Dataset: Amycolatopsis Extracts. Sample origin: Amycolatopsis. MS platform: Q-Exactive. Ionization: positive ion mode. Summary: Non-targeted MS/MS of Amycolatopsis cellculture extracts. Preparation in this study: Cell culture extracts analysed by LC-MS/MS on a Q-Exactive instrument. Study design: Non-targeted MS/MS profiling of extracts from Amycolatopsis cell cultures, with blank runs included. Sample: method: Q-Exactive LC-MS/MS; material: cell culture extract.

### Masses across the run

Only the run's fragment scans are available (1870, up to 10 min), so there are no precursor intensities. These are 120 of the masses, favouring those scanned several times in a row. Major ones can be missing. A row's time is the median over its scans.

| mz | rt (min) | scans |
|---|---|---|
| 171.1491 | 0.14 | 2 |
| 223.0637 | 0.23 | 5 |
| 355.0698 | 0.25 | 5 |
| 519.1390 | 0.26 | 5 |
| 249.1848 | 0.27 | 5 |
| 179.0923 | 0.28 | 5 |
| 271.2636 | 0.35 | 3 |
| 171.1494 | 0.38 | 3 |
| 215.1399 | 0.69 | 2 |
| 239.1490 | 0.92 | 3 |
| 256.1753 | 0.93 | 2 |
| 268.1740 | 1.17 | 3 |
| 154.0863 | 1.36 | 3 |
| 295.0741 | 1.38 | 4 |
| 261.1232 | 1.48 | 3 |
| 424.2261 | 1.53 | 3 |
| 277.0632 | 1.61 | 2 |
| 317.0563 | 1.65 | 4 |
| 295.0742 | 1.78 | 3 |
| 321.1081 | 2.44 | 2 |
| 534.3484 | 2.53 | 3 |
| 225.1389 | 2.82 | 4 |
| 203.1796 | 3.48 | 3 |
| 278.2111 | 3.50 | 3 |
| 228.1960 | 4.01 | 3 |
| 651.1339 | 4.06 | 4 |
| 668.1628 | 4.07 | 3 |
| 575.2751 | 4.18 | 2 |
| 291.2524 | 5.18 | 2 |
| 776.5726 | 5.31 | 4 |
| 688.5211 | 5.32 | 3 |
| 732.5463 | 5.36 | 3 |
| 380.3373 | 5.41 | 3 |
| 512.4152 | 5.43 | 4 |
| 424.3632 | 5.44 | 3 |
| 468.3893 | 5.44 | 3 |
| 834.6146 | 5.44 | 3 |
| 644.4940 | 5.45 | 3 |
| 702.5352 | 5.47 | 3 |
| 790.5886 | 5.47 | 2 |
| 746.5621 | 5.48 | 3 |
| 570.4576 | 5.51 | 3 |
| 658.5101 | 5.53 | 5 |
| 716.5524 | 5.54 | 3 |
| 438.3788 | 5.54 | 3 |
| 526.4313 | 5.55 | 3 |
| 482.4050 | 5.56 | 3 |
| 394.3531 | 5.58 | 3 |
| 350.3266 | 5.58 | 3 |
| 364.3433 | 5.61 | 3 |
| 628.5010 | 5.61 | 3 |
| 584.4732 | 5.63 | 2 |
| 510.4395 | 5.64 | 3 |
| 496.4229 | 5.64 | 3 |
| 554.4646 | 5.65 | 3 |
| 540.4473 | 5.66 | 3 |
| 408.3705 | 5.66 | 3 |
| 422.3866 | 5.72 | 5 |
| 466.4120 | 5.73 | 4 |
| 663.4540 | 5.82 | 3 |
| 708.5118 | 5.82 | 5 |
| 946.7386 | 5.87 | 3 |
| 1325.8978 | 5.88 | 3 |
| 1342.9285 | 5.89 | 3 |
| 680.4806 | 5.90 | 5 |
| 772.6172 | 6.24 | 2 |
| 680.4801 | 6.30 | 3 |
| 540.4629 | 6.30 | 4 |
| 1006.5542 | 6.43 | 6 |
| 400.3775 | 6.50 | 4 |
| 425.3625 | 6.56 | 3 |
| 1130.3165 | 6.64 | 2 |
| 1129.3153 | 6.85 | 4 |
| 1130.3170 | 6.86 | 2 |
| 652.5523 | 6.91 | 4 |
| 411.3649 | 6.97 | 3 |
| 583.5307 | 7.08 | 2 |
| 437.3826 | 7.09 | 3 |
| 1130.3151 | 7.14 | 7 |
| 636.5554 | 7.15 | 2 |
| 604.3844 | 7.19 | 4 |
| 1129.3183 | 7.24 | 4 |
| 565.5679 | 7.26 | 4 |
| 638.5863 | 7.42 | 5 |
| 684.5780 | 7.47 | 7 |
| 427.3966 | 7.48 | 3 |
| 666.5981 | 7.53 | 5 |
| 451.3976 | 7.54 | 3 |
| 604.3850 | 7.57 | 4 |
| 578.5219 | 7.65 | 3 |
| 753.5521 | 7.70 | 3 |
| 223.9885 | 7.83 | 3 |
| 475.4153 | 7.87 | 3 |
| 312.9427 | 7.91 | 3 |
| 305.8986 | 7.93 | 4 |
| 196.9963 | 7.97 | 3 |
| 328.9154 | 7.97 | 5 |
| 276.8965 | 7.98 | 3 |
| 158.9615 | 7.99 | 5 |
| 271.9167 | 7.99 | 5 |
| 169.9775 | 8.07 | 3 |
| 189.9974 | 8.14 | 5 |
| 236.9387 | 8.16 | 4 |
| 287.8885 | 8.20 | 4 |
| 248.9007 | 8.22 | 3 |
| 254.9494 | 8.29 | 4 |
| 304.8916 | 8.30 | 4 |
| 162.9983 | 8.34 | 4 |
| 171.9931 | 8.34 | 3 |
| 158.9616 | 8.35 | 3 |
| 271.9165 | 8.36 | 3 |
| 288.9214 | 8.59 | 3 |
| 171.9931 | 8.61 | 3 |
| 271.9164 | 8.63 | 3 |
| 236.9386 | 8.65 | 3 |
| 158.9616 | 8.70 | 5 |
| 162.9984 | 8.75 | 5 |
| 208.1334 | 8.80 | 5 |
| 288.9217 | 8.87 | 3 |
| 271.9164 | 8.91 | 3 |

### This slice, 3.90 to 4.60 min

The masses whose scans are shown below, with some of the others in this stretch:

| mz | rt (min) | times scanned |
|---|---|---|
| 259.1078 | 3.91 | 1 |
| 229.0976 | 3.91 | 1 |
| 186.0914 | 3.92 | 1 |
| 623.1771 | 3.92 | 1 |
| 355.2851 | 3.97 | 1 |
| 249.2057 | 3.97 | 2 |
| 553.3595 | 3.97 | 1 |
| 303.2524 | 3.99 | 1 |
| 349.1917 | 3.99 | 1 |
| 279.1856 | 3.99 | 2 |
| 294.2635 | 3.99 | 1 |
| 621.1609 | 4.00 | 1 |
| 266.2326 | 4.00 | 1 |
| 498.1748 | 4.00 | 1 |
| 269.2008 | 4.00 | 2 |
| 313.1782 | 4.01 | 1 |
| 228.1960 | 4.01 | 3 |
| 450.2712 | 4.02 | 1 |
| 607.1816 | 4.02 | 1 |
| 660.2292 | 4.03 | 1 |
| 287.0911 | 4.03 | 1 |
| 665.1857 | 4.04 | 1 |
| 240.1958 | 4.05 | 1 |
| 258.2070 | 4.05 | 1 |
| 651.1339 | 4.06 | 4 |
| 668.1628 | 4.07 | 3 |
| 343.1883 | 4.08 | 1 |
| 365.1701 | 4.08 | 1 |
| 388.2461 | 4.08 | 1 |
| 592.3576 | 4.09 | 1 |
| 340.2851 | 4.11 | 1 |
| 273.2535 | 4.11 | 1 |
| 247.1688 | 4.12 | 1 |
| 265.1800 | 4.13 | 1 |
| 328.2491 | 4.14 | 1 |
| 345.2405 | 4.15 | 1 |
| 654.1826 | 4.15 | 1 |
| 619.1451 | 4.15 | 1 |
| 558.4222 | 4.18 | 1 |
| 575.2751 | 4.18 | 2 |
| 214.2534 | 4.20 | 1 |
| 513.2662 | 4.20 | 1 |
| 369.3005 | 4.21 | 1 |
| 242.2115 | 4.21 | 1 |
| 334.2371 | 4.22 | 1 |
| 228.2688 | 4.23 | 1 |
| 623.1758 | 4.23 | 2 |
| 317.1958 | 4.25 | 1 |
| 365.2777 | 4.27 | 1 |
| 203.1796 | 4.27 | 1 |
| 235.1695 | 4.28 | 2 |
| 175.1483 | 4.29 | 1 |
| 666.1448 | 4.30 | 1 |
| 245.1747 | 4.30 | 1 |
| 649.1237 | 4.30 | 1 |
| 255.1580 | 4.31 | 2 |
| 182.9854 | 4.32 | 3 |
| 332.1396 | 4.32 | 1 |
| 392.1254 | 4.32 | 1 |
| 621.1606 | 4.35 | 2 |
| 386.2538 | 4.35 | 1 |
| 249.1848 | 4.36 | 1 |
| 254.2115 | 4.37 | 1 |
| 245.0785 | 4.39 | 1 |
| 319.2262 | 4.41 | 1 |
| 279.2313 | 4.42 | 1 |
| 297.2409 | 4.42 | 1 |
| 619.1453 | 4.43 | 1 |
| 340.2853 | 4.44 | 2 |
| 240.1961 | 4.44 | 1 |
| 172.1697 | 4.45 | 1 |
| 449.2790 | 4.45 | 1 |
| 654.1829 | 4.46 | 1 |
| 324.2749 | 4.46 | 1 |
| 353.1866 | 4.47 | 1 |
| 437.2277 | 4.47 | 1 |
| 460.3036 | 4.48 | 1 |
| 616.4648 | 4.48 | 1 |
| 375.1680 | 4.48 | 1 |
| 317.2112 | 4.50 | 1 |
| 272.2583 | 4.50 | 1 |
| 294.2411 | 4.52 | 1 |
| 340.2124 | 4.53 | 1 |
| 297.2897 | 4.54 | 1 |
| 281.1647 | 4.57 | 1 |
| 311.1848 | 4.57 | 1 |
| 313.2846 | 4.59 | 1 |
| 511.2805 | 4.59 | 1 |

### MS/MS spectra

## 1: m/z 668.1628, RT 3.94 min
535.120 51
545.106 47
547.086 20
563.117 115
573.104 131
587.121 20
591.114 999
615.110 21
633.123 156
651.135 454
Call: Ion C32H30NO15+, likely [M+NH4]+ of C32H26O15; structure open.
Peak assignments:
545.106 C29H21O11+
563.117 C29H23O12+
573.104 C30H21O12+
591.114 C30H23O13+
633.123 C32H25O14+
651.135 C32H27O15+

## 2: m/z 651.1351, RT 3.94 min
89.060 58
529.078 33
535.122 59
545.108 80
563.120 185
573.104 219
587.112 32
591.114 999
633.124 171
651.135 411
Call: Appears at about the same time as scan 1, and the two masses fit one molecule, C32H26O15, as [M+NH4]+ there and [M+H]+ here. The ion is then C32H27O15+.
Peak assignments:
89.060 C4H9O2+
535.122 C28H23O11+
545.108 C29H21O11+
563.120 C29H23O12+
573.104 C30H21O12+
591.114 C30H23O13+
633.124 C32H25O14+
651.135 precursor

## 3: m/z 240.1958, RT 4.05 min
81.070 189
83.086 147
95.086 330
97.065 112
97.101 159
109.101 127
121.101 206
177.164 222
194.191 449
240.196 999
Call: Ion formula C14H26NO2+; adduct and structure open.
Peak assignments:
81.070 C6H9+
83.086 C6H11+
95.086 C7H11+
97.065 C6H9O+
97.101 C7H13+
109.101 C8H13+
121.101 C9H13+
177.164 C13H21+
194.191 C13H24N+
240.196 precursor

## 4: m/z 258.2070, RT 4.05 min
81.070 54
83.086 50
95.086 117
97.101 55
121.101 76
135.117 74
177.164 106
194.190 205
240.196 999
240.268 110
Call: Ion C14H28NO3+, likely [M+H]+ of C14H27NO3; structure open.
Peak assignments:
81.070 C6H9+
83.086 C6H11+
95.086 C7H11+
97.101 C7H13+
121.101 C9H13+
135.117 C10H15+
177.164 C13H21+
194.190 C13H24N+
240.196 C14H26NO2+
Chance of each structure for C14H27NO3 [M+H]+:
14-amino-14-oxotetradecanoic acid, NC(=O)CCCCCCCCCCCCC(=O)O (in silico) 0.12
14-amino-7-oxotetradecanoic acid, NCCCCCCCC(=O)CCCCCC(=O)O 0.06
other 0.82

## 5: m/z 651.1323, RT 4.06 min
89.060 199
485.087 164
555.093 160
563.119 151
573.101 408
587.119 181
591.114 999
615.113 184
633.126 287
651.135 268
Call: Elutes with scan 1, and together they fit one molecule, C32H26O15, as [M+NH4]+ there and [M+H]+ here. The ion is then C32H27O15+.
Peak assignments:
89.060 C4H9O2+
485.087 C27H17O9+
555.093 C30H19O11+
563.119 C29H23O12+
573.101 C30H21O12+
587.119 C31H23O12+
591.114 C30H23O13+
615.113 C32H23O13+
633.126 C32H25O14+
651.135 precursor

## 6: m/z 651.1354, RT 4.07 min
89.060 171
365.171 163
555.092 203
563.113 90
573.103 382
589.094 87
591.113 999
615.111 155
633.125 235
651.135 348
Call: Elutes with scan 1, and together they fit one molecule, C32H26O15, as [M+NH4]+ there and [M+H]+ here. That would make the ion C32H27O15+.
Peak assignments:
89.060 C4H9O2+
555.092 C30H19O11+
573.103 C30H21O12+
591.113 C30H23O13+
615.111 C32H23O13+
633.125 C32H25O14+
651.135 precursor

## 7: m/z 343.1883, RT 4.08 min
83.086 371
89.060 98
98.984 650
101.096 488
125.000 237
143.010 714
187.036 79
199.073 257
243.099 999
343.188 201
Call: Ion C14H32O7P+, likely [M+H]+ of C14H31O7P; structure open.
Peak assignments:
83.086 C6H11+
89.060 C4H9O2+
98.984 H4O4P+
101.096 C6H13O+
125.000 C2H6O4P+
143.010 C2H8O5P+
187.036 C4H12O6P+
199.073 C6H16O5P+
243.099 C8H20O6P+
343.188 precursor
Chance of each structure for C14H31O7P [M+H]+:
bis(2-butoxyethyl) 2-hydroxyethyl phosphate, CCCCOCCOP(=O)(OCCO)OCCOCCCC 0.59
CCCCOCCOCCOP(=O)(O)OCCOCCCC (in silico) 0.05
other 0.36

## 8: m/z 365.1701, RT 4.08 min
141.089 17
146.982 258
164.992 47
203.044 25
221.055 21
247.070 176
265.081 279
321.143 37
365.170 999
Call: Comes out with scan 7, and the two masses fit one molecule, C14H31O7P, as [M+H]+ there and [M+Na]+ here. Likely bis(2-butoxyethyl) 2-hydroxyethyl phosphate, CCCCOCCOP(=O)(OCCO)OCCOCCCC (C14H31O7P, [M+Na]+). Likely class: Organic phosphoric acids and derivatives.
Peak assignments:
141.089 C6H14NaO2+
146.982 C2H5NaO4P+
164.992 C2H7NaO5P+
203.044 C6H13NaO4P+
221.055 C6H15NaO5P+
247.070 C8H17NaO5P+
265.081 C8H19NaO6P+
321.143 C12H27NaO6P+
365.170 precursor
Chance of each structure for C14H31O7P [M+Na]+:
bis(2-butoxyethyl) 2-hydroxyethyl phosphate, CCCCOCCOP(=O)(OCCO)OCCOCCCC 0.74
other 0.26

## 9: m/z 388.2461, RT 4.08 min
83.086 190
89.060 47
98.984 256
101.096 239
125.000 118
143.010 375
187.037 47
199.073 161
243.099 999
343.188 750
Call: Ion C16H39NO7P+, likely [M+NH4]+ of C16H35O7P; structure open. Likely class: Organic phosphoric acids and derivatives.
Peak assignments:
83.086 C6H11+
89.060 C4H9O2+
98.984 H4O4P+
101.096 C6H13O+
125.000 C2H6O4P+
143.010 C2H8O5P+
187.037 C4H12O6P+
199.073 C6H16O5P+
243.099 C8H20O6P+
343.188 C14H32O7P+
Chance of each structure for C16H35O7P [M+NH4]+:
CCCCOCCOP(=O)(OCCOCC)OCCOCCCC (in silico) 0.10
other 0.90

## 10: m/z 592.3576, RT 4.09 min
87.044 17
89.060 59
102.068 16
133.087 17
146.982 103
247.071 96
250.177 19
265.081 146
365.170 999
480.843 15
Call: Small ions: 89.060 C4H9O2+. Formula candidates: C27H56NNaO9P+ 0.23.

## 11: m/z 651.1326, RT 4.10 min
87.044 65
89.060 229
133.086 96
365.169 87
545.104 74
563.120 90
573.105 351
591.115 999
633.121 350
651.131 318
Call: Comes out with scan 1, and the two masses fit one molecule, C32H26O15, as [M+NH4]+ there and [M+H]+ here. So this ion is probably C32H27O15+.
Peak assignments:
87.044 C4H7O2+
89.060 C4H9O2+
133.086 C6H13O3+
563.120 C29H23O12+
573.105 C30H21O12+
591.115 C30H23O13+
633.121 C32H25O14+
651.131 precursor

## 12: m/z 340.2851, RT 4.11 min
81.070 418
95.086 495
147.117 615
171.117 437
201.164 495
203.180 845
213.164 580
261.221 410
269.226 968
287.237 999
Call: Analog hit: a known compound | CC(CCC1(C)C(C)CCC2(CO)C(CO)=CCCC21)CC(=O)O | [M+NH4]+ | delta -15.9949 | -O. That gives C20H34O3 ([M+NH4]+). Reads as one oxygen fewer (a deoxy form). Treat the relationship as a lead only.
Peak assignments:
81.070 C6H9+
95.086 C7H11+
147.117 C11H15+
171.117 C13H15+
269.226 C20H29+
287.237 C20H31O+

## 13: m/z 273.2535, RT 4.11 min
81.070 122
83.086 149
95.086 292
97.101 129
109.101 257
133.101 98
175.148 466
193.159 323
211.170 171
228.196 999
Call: Mass differences fit C2H7N to 228.196. Small ions: 109.101 C8H13+, 97.101 C7H13+, 95.086 C7H11+, 83.086 C6H11+, 81.070 C6H9+. Formula candidates: C15H33N2O2+ 0.14.

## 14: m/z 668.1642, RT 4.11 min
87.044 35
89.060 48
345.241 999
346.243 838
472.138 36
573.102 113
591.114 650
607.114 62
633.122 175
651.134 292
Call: Ion formula C32H30NO15+; adduct and structure open. A better scan would help confirm this. Much of the strong signal is not assigned to this ion.

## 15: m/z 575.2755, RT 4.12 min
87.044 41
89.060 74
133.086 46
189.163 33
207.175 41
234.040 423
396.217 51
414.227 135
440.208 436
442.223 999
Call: Small ions: 89.060 C4H9O2+. Formula candidates: C33H39N2O7+ 0.08.

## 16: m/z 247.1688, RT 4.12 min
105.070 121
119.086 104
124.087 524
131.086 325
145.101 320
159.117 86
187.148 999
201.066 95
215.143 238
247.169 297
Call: Ion formula C16H23O2+; adduct and structure open.
Peak assignments:
105.070 C8H9+
119.086 C9H11+
131.086 C10H11+
145.101 C11H13+
159.117 C12H15+
187.148 C14H19+
215.143 C15H19O+
247.169 precursor

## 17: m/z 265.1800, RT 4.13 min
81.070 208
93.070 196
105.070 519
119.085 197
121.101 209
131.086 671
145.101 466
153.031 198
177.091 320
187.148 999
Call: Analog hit: 4H-Tomentosin | C=C1C(=O)OC2CC(C)C(CCC(C)O)=CCC12 | [M+H]+ | delta +14.0157 | +CH2. That gives C16H24O3 ([M+H]+). The formula is firmer than the structure.
Peak assignments:
81.070 C6H9+
93.070 C7H9+
105.070 C8H9+
119.085 C9H11+
121.101 C9H13+
131.086 C10H11+
145.101 C11H13+
177.091 C11H13O2+
187.148 C14H19+

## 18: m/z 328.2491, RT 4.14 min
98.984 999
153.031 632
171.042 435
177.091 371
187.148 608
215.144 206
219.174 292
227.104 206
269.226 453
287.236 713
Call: Not annotated.

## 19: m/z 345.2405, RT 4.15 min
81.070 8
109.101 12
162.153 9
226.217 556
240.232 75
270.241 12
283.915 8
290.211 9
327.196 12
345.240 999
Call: Elutes with scan 12, and the two masses fit one molecule, C20H34O3, as [M+NH4]+ there and [M+Na]+ here. That would make the ion C20H34NaO3+.

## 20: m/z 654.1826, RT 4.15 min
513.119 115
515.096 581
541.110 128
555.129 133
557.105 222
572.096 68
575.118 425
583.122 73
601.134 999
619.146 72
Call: Ion C32H32NO14+, likely [M+NH4]+ of C32H28O14; structure open.
Peak assignments:
513.119 C29H21O9+
541.110 C30H21O10+
555.129 C31H23O10+
557.105 C30H21O11+
575.118 C30H23O12+
583.122 C32H23O11+
601.134 C32H25O12+
619.146 C32H27O13+

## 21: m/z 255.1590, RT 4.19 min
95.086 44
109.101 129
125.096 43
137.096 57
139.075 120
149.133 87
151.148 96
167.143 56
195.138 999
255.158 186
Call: Ion formula C14H23O4+; adduct and structure open.
Peak assignments:
95.086 C7H11+
109.101 C8H13+
125.096 C8H13O+
137.096 C9H13O+
139.075 C8H11O2+
149.133 C11H17+
151.148 C11H19+
167.143 C11H19O+
195.138 C12H19O2+
255.158 precursor

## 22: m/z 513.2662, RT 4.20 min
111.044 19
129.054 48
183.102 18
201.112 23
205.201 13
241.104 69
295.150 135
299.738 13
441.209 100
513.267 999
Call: Ion C24H42NaO10+, likely [M+Na]+ of C24H42O10; structure open.
Peak assignments:
111.044 C6H7O2+
129.054 C6H9O3+
183.102 C10H15O3+
201.112 C10H17O4+
241.104 C10H18NaO5+
441.209 C20H34NaO9+
513.267 precursor
Chance of each structure for C24H42O10 [M+Na]+:
O=C(CCCCC(=O)OCCCCOC(=O)CCCCC(=O)OCCCCO)OCCCCO 0.14
other 0.86

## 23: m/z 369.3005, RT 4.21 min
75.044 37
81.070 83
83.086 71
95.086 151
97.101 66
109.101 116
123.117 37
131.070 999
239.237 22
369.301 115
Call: Tentative composition C22H41O4+.
Peak assignments:
81.070 C6H9+
83.086 C6H11+
95.086 C7H11+
97.101 C7H13+
109.101 C8H13+
131.070 C6H11O3+
369.301 precursor

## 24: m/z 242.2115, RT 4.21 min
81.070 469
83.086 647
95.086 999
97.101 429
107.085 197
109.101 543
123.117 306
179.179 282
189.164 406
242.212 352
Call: Ion formula C14H28NO2+; adduct and structure open.
Peak assignments:
81.070 C6H9+
83.086 C6H11+
95.086 C7H11+
97.101 C7H13+
107.085 C8H11+
109.101 C8H13+
123.117 C9H15+
179.179 C13H23+
189.164 C14H21+
242.212 precursor

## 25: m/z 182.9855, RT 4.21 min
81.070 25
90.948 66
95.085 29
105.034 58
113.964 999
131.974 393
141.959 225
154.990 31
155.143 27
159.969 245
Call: Likely inorganic or metal-containing ion.

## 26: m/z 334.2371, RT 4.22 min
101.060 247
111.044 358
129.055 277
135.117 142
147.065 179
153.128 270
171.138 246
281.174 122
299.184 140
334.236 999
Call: Formula candidates: C20H32NO3+ 0.83. Assuming C20H32NO3+: fragment formulas: 171.138 C10H19O2+, 153.128 C10H17O+, 135.117 C10H15+, 129.055 C6H9O3+, 111.044 C6H7O2+, 101.060 C5H9O2+.

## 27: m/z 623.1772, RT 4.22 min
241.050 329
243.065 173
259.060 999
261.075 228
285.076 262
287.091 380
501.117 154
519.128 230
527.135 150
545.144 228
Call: Ion C32H31O13+, likely [M+H]+ of C32H30O13; structure open.
Peak assignments:
241.050 C14H9O4+
243.065 C14H11O4+
259.060 C14H11O5+
261.075 C14H13O5+
285.076 C16H13O5+
287.091 C16H15O5+
501.117 C28H21O9+
519.128 C28H23O10+
527.135 C30H23O9+
545.144 C30H25O10+

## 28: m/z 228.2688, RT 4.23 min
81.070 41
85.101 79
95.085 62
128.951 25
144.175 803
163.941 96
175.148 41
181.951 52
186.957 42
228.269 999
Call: Ion formula C15H34N+; adduct and structure open.
Peak assignments:
85.101 C6H13+
144.175 C9H22N+
228.269 precursor

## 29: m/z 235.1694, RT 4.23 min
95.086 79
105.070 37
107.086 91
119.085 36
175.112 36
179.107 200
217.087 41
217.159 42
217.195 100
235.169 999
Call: Ion C15H23O2+, likely [M+H]+ of C15H22O2; structure open.
Peak assignments:
95.086 C7H11+
105.070 C8H9+
107.086 C8H11+
119.085 C9H11+
175.112 C12H15O+
179.107 C11H15O2+
217.159 C15H21O+
235.169 precursor

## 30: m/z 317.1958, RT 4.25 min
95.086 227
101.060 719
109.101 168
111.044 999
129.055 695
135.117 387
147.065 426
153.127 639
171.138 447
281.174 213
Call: Ion C16H29O6+, likely [M+H]+ of C16H28O6; structure open.
Peak assignments:
95.086 C7H11+
101.060 C5H9O2+
109.101 C8H13+
111.044 C6H7O2+
129.055 C6H9O3+
135.117 C10H15+
147.065 C6H11O4+
153.127 C10H17O+
171.138 C10H19O2+
281.174 C16H25O4+

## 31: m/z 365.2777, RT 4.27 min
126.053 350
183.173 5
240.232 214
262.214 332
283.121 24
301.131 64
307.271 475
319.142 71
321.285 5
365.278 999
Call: [M+Na]+ of C19H38N2O3: Lauramidopropyl betaine, CCCCCCCCCCCC(=O)NCCC[N+](C)(C)CC(=O)[O-], or an isomer much like it. Likely class: Carboxylic acids and derivatives.
Peak assignments:
126.053 C4H9NNaO2+
240.232 C15H30NO+
262.214 C15H29NNaO+
307.271 C17H36N2NaO+
365.278 precursor

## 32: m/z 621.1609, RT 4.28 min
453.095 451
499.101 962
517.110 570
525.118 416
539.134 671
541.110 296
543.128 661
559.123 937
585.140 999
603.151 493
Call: Ion C32H29O13+, likely [M+H]+ of C32H28O13; structure open.
Peak assignments:
453.095 C27H17O7+
499.101 C28H19O9+
525.118 C30H21O9+
539.134 C31H23O9+
543.128 C30H23O10+
559.123 C30H23O11+
585.140 C32H25O11+
603.151 C32H27O12+

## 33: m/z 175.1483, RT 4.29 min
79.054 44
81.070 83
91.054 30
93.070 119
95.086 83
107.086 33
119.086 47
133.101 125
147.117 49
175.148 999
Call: Ion formula C13H19+; adduct and structure open.
Peak assignments:
79.054 C6H7+
81.070 C6H9+
91.054 C7H7+
93.070 C7H9+
95.086 C7H11+
107.086 C8H11+
119.086 C9H11+
133.101 C10H13+
147.117 C11H15+
175.148 precursor

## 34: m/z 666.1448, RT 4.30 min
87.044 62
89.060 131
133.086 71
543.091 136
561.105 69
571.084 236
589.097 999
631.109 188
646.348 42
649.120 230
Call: Ion C32H28NO15+, likely [M+NH4]+ of C32H24O15; structure open.
Peak assignments:
87.044 C4H7O2+
89.060 C4H9O2+
133.086 C6H13O3+
543.091 C29H19O11+
561.105 C29H21O12+
571.084 C30H19O12+
589.097 C30H21O13+
631.109 C32H23O14+
649.120 C32H25O15+

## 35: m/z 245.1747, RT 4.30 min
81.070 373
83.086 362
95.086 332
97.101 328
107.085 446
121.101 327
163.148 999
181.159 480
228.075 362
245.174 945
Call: [M+H]+ of C13H24O4. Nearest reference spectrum Brassylic acid, O=C(O)CCCCCCCCCCCC(=O)O; the fit is partial, so an isomer is as likely. Chain isomers are possible.
Peak assignments:
81.070 C6H9+
83.086 C6H11+
95.086 C7H11+
97.101 C7H13+
107.085 C8H11+
121.101 C9H13+
163.148 C12H19+
181.159 C12H21O+
245.174 precursor

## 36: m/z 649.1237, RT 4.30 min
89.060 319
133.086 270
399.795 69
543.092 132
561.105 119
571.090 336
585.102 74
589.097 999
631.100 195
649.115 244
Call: Tentative composition C32H25O15+. Another ion of the same compound would help confirm this.
Peak assignments:
89.060 C4H9O2+
543.092 C29H19O11+
561.105 C29H21O12+
571.090 C30H19O12+
585.102 C31H21O12+
589.097 C30H21O13+
649.115 precursor

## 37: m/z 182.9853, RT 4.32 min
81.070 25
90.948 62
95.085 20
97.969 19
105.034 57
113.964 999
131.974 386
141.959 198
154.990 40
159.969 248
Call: Likely inorganic or metal-containing ion.

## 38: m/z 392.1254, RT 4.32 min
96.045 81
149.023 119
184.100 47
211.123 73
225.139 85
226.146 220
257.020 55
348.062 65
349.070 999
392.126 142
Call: Formula candidates: C16H21F3N3O3S+ 0.21.

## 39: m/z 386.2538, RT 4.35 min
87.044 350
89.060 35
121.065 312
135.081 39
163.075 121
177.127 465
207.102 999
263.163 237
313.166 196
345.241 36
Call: Likely Cc1cc(CCC(=O)OCCOCCOCCO)cc(C(C)(C)C)c1O (C20H32O6, [M+NH4]+).
Peak assignments:
87.044 C4H7O2+
121.065 C8H9O+
163.075 C10H11O2+
177.127 C12H17O+
207.102 C12H15O3+
313.166 C16H25O6+
Chance of each structure for C20H32O6 [M+NH4]+:
Cc1cc(CCC(=O)OCCOCCOCCO)cc(C(C)(C)C)c1O 0.72
other 0.28

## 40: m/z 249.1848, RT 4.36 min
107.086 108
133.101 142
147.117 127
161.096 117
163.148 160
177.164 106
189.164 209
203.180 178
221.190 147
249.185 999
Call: Ion formula C16H25O2+; adduct and structure open.
Peak assignments:
107.086 C8H11+
133.101 C10H13+
147.117 C11H15+
161.096 C11H13O+
163.148 C12H19+
177.164 C13H21+
189.164 C14H21+
203.180 C15H23+
221.190 C15H25O+
249.185 precursor

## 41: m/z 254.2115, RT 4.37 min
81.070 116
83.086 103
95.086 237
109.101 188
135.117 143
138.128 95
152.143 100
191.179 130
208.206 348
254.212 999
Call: Ion formula C15H28NO2+; adduct and structure open.
Peak assignments:
81.070 C6H9+
83.086 C6H11+
95.086 C7H11+
109.101 C8H13+
135.117 C10H15+
138.128 C9H16N+
152.143 C10H18N+
191.179 C14H23+
208.206 C14H26N+
254.212 precursor

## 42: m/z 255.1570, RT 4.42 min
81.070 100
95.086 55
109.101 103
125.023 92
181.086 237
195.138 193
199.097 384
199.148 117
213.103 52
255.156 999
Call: Small ions: 109.101 C8H13+.

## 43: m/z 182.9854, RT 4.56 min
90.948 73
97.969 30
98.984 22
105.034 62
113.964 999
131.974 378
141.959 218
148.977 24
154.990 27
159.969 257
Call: Likely inorganic or metal-containing ion.

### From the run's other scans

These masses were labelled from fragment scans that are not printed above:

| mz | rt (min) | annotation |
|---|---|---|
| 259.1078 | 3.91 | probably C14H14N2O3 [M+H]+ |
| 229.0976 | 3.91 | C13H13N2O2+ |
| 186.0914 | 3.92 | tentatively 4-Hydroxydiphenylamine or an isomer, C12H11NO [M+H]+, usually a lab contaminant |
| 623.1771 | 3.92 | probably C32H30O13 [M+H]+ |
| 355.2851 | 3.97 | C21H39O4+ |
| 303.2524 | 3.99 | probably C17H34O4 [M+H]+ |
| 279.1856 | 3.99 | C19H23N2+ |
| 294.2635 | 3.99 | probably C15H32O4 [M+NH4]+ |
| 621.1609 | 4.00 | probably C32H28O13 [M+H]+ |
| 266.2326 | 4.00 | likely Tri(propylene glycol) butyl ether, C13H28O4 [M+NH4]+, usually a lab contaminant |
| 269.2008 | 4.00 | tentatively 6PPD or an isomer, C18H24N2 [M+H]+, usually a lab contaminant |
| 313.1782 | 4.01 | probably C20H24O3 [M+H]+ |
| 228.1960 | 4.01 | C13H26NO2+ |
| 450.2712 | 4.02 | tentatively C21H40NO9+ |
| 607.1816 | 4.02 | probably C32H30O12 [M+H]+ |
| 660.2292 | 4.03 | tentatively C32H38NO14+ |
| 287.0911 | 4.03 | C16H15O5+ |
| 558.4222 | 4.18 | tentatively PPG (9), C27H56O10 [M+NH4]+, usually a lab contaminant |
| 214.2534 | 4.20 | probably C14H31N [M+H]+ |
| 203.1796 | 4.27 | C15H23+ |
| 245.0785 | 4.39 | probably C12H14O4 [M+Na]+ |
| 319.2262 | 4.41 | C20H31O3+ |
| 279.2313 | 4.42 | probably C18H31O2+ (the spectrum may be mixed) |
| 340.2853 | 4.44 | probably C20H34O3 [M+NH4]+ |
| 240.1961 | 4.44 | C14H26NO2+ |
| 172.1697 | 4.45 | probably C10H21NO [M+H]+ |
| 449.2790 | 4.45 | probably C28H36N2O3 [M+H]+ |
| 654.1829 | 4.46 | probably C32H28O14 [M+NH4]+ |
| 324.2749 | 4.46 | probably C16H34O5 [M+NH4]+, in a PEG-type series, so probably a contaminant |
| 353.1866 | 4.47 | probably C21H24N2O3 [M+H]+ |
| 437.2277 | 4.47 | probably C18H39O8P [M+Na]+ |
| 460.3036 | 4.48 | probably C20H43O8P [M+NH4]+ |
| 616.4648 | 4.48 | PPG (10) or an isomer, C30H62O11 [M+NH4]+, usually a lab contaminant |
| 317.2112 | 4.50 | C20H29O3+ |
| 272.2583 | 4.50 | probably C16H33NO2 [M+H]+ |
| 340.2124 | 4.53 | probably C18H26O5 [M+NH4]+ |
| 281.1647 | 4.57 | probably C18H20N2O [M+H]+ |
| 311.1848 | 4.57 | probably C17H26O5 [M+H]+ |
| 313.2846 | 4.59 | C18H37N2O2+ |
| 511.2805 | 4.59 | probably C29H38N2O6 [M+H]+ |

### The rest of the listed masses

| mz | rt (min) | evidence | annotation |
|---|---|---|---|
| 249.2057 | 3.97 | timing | probably [M+H]+ of the molecule that gives 266.2326 (likely Tri(propylene glycol) butyl ether), usually a lab contaminant |
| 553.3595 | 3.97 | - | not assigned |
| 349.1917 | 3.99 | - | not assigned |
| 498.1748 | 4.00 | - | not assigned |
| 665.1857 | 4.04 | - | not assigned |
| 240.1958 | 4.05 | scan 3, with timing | probably [M+H-H2O]+ of the molecule that gives 258.2070 (C14H27NO3) |
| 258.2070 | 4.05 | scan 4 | probably C14H27NO3 [M+H]+ |
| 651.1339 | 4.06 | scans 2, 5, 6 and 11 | probably C32H26O15 [M+H]+ |
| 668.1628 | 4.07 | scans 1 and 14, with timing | probably [M+NH4]+ of the molecule that gives 651.1339 (C32H26O15) |
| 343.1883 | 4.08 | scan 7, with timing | probably [M+H]+ of the molecule that gives 365.1701 (likely bis(2-butoxyethyl) 2-hydroxyethyl phosphate), usually a lab contaminant |
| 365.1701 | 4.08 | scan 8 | likely bis(2-butoxyethyl) 2-hydroxyethyl phosphate, C14H31O7P [M+Na]+, usually a lab contaminant |
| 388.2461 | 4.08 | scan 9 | probably C16H35O7P [M+NH4]+ |
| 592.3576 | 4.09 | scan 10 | not assigned |
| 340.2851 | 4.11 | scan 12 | probably C20H34O3 [M+NH4]+ |
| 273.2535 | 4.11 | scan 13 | not assigned |
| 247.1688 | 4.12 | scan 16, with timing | probably [M+H-H2O]+ of the molecule that gives 265.1800 (C16H24O3) |
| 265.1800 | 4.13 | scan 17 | probably C16H24O3 [M+H]+ |
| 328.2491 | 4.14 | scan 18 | not assigned |
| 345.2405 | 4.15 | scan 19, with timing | probably [M+Na]+ of the molecule that gives 340.2851 (C20H34O3) |
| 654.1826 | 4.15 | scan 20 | probably C32H28O14 [M+NH4]+ |
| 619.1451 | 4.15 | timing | probably [M+H-H2O]+ of the molecule that gives 654.1826 (C32H28O14) |
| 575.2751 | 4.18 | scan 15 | not assigned |
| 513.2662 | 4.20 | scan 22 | probably C24H42O10 [M+Na]+ |
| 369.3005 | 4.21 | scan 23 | tentatively C22H41O4+ |
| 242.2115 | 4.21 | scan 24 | C14H28NO2+ |
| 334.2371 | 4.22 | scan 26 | not assigned |
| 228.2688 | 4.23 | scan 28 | C15H34N+ |
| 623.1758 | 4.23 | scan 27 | probably C32H30O13 [M+H]+ |
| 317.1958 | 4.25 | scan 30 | probably C16H28O6 [M+H]+ |
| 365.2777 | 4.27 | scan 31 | Lauramidopropyl betaine or an isomer, C19H38N2O3 [M+Na]+, usually a lab contaminant |
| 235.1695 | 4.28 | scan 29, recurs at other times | probably C15H22O2 [M+H]+ (perhaps background, or a peak's tail) |
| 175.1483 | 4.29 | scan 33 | C13H19+ |
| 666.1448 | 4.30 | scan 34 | probably C32H24O15 [M+NH4]+ |
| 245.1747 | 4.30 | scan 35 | tentatively Brassylic acid or an isomer, C13H24O4 [M+H]+, usually a lab contaminant |
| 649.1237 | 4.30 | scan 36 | tentatively C32H25O15+ |
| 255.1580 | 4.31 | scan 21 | C14H23O4+ |
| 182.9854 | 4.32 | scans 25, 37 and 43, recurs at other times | probably an inorganic or metal-containing ion (perhaps background, or a peak's tail) |
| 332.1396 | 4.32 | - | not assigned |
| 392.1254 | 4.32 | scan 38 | not assigned |
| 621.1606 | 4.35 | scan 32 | probably C32H28O13 [M+H]+ |
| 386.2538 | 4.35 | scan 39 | likely Cc1cc(CCC(=O)OCCOCCOCCO)cc(C(C)(C)C)c1O, C20H32O6 [M+NH4]+, usually a lab contaminant |
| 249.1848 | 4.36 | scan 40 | C16H25O2+ |
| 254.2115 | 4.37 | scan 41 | C15H28NO2+ |
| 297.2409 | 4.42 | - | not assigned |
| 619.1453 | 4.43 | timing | probably [M+H-H2O]+ of the molecule that gives 654.1829 (C32H28O14) |
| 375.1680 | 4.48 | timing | probably [M+Na]+ of the molecule that gives 353.1866 (C21H24N2O3) |
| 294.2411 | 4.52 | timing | probably [M+Na]+ of the molecule that gives 272.2583 (C16H33NO2) |
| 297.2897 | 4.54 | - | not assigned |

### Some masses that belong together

- At 4.00 min, 2 masses probably come from one molecule, likely Tri(propylene glycol) butyl ether (C13H28O4), usually a lab contaminant: 266.2326 [M+NH4]+ and 249.2057 [M+H]+.
- At 4.05 min, 2 masses probably come from one molecule, C14H27NO3: 258.2070 [M+H]+ and 240.1958 [M+H-H2O]+.
- At 4.06 min, 2 masses probably come from one molecule, C32H26O15: 651.1339 [M+H]+ and 668.1628 [M+NH4]+.
- At 4.08 min, 2 masses probably come from one molecule, likely bis(2-butoxyethyl) 2-hydroxyethyl phosphate (C14H31O7P), usually a lab contaminant: 365.1701 [M+Na]+ and 343.1883 [M+H]+.
- At 4.11 min, 2 masses probably come from one molecule, C20H34O3: 340.2851 [M+NH4]+ and 345.2405 [M+Na]+.
- At 4.13 min, 2 masses probably come from one molecule, C16H24O3: 265.1800 [M+H]+ and 247.1688 [M+H-H2O]+.
- At 4.15 min, 2 masses probably come from one molecule, C32H28O14: 654.1826 [M+NH4]+ and 619.1451 [M+H-H2O]+.
- At 4.46 min, 2 masses probably come from one molecule, C32H28O14: 654.1829 [M+NH4]+ and 619.1453 [M+H-H2O]+.
- At 4.47 min, 2 masses probably come from one molecule, C21H24N2O3: 353.1866 [M+H]+ and 375.1680 [M+Na]+.
- At 4.50 min, 2 masses probably come from one molecule, C16H33NO2: 272.2583 [M+H]+ and 294.2411 [M+Na]+.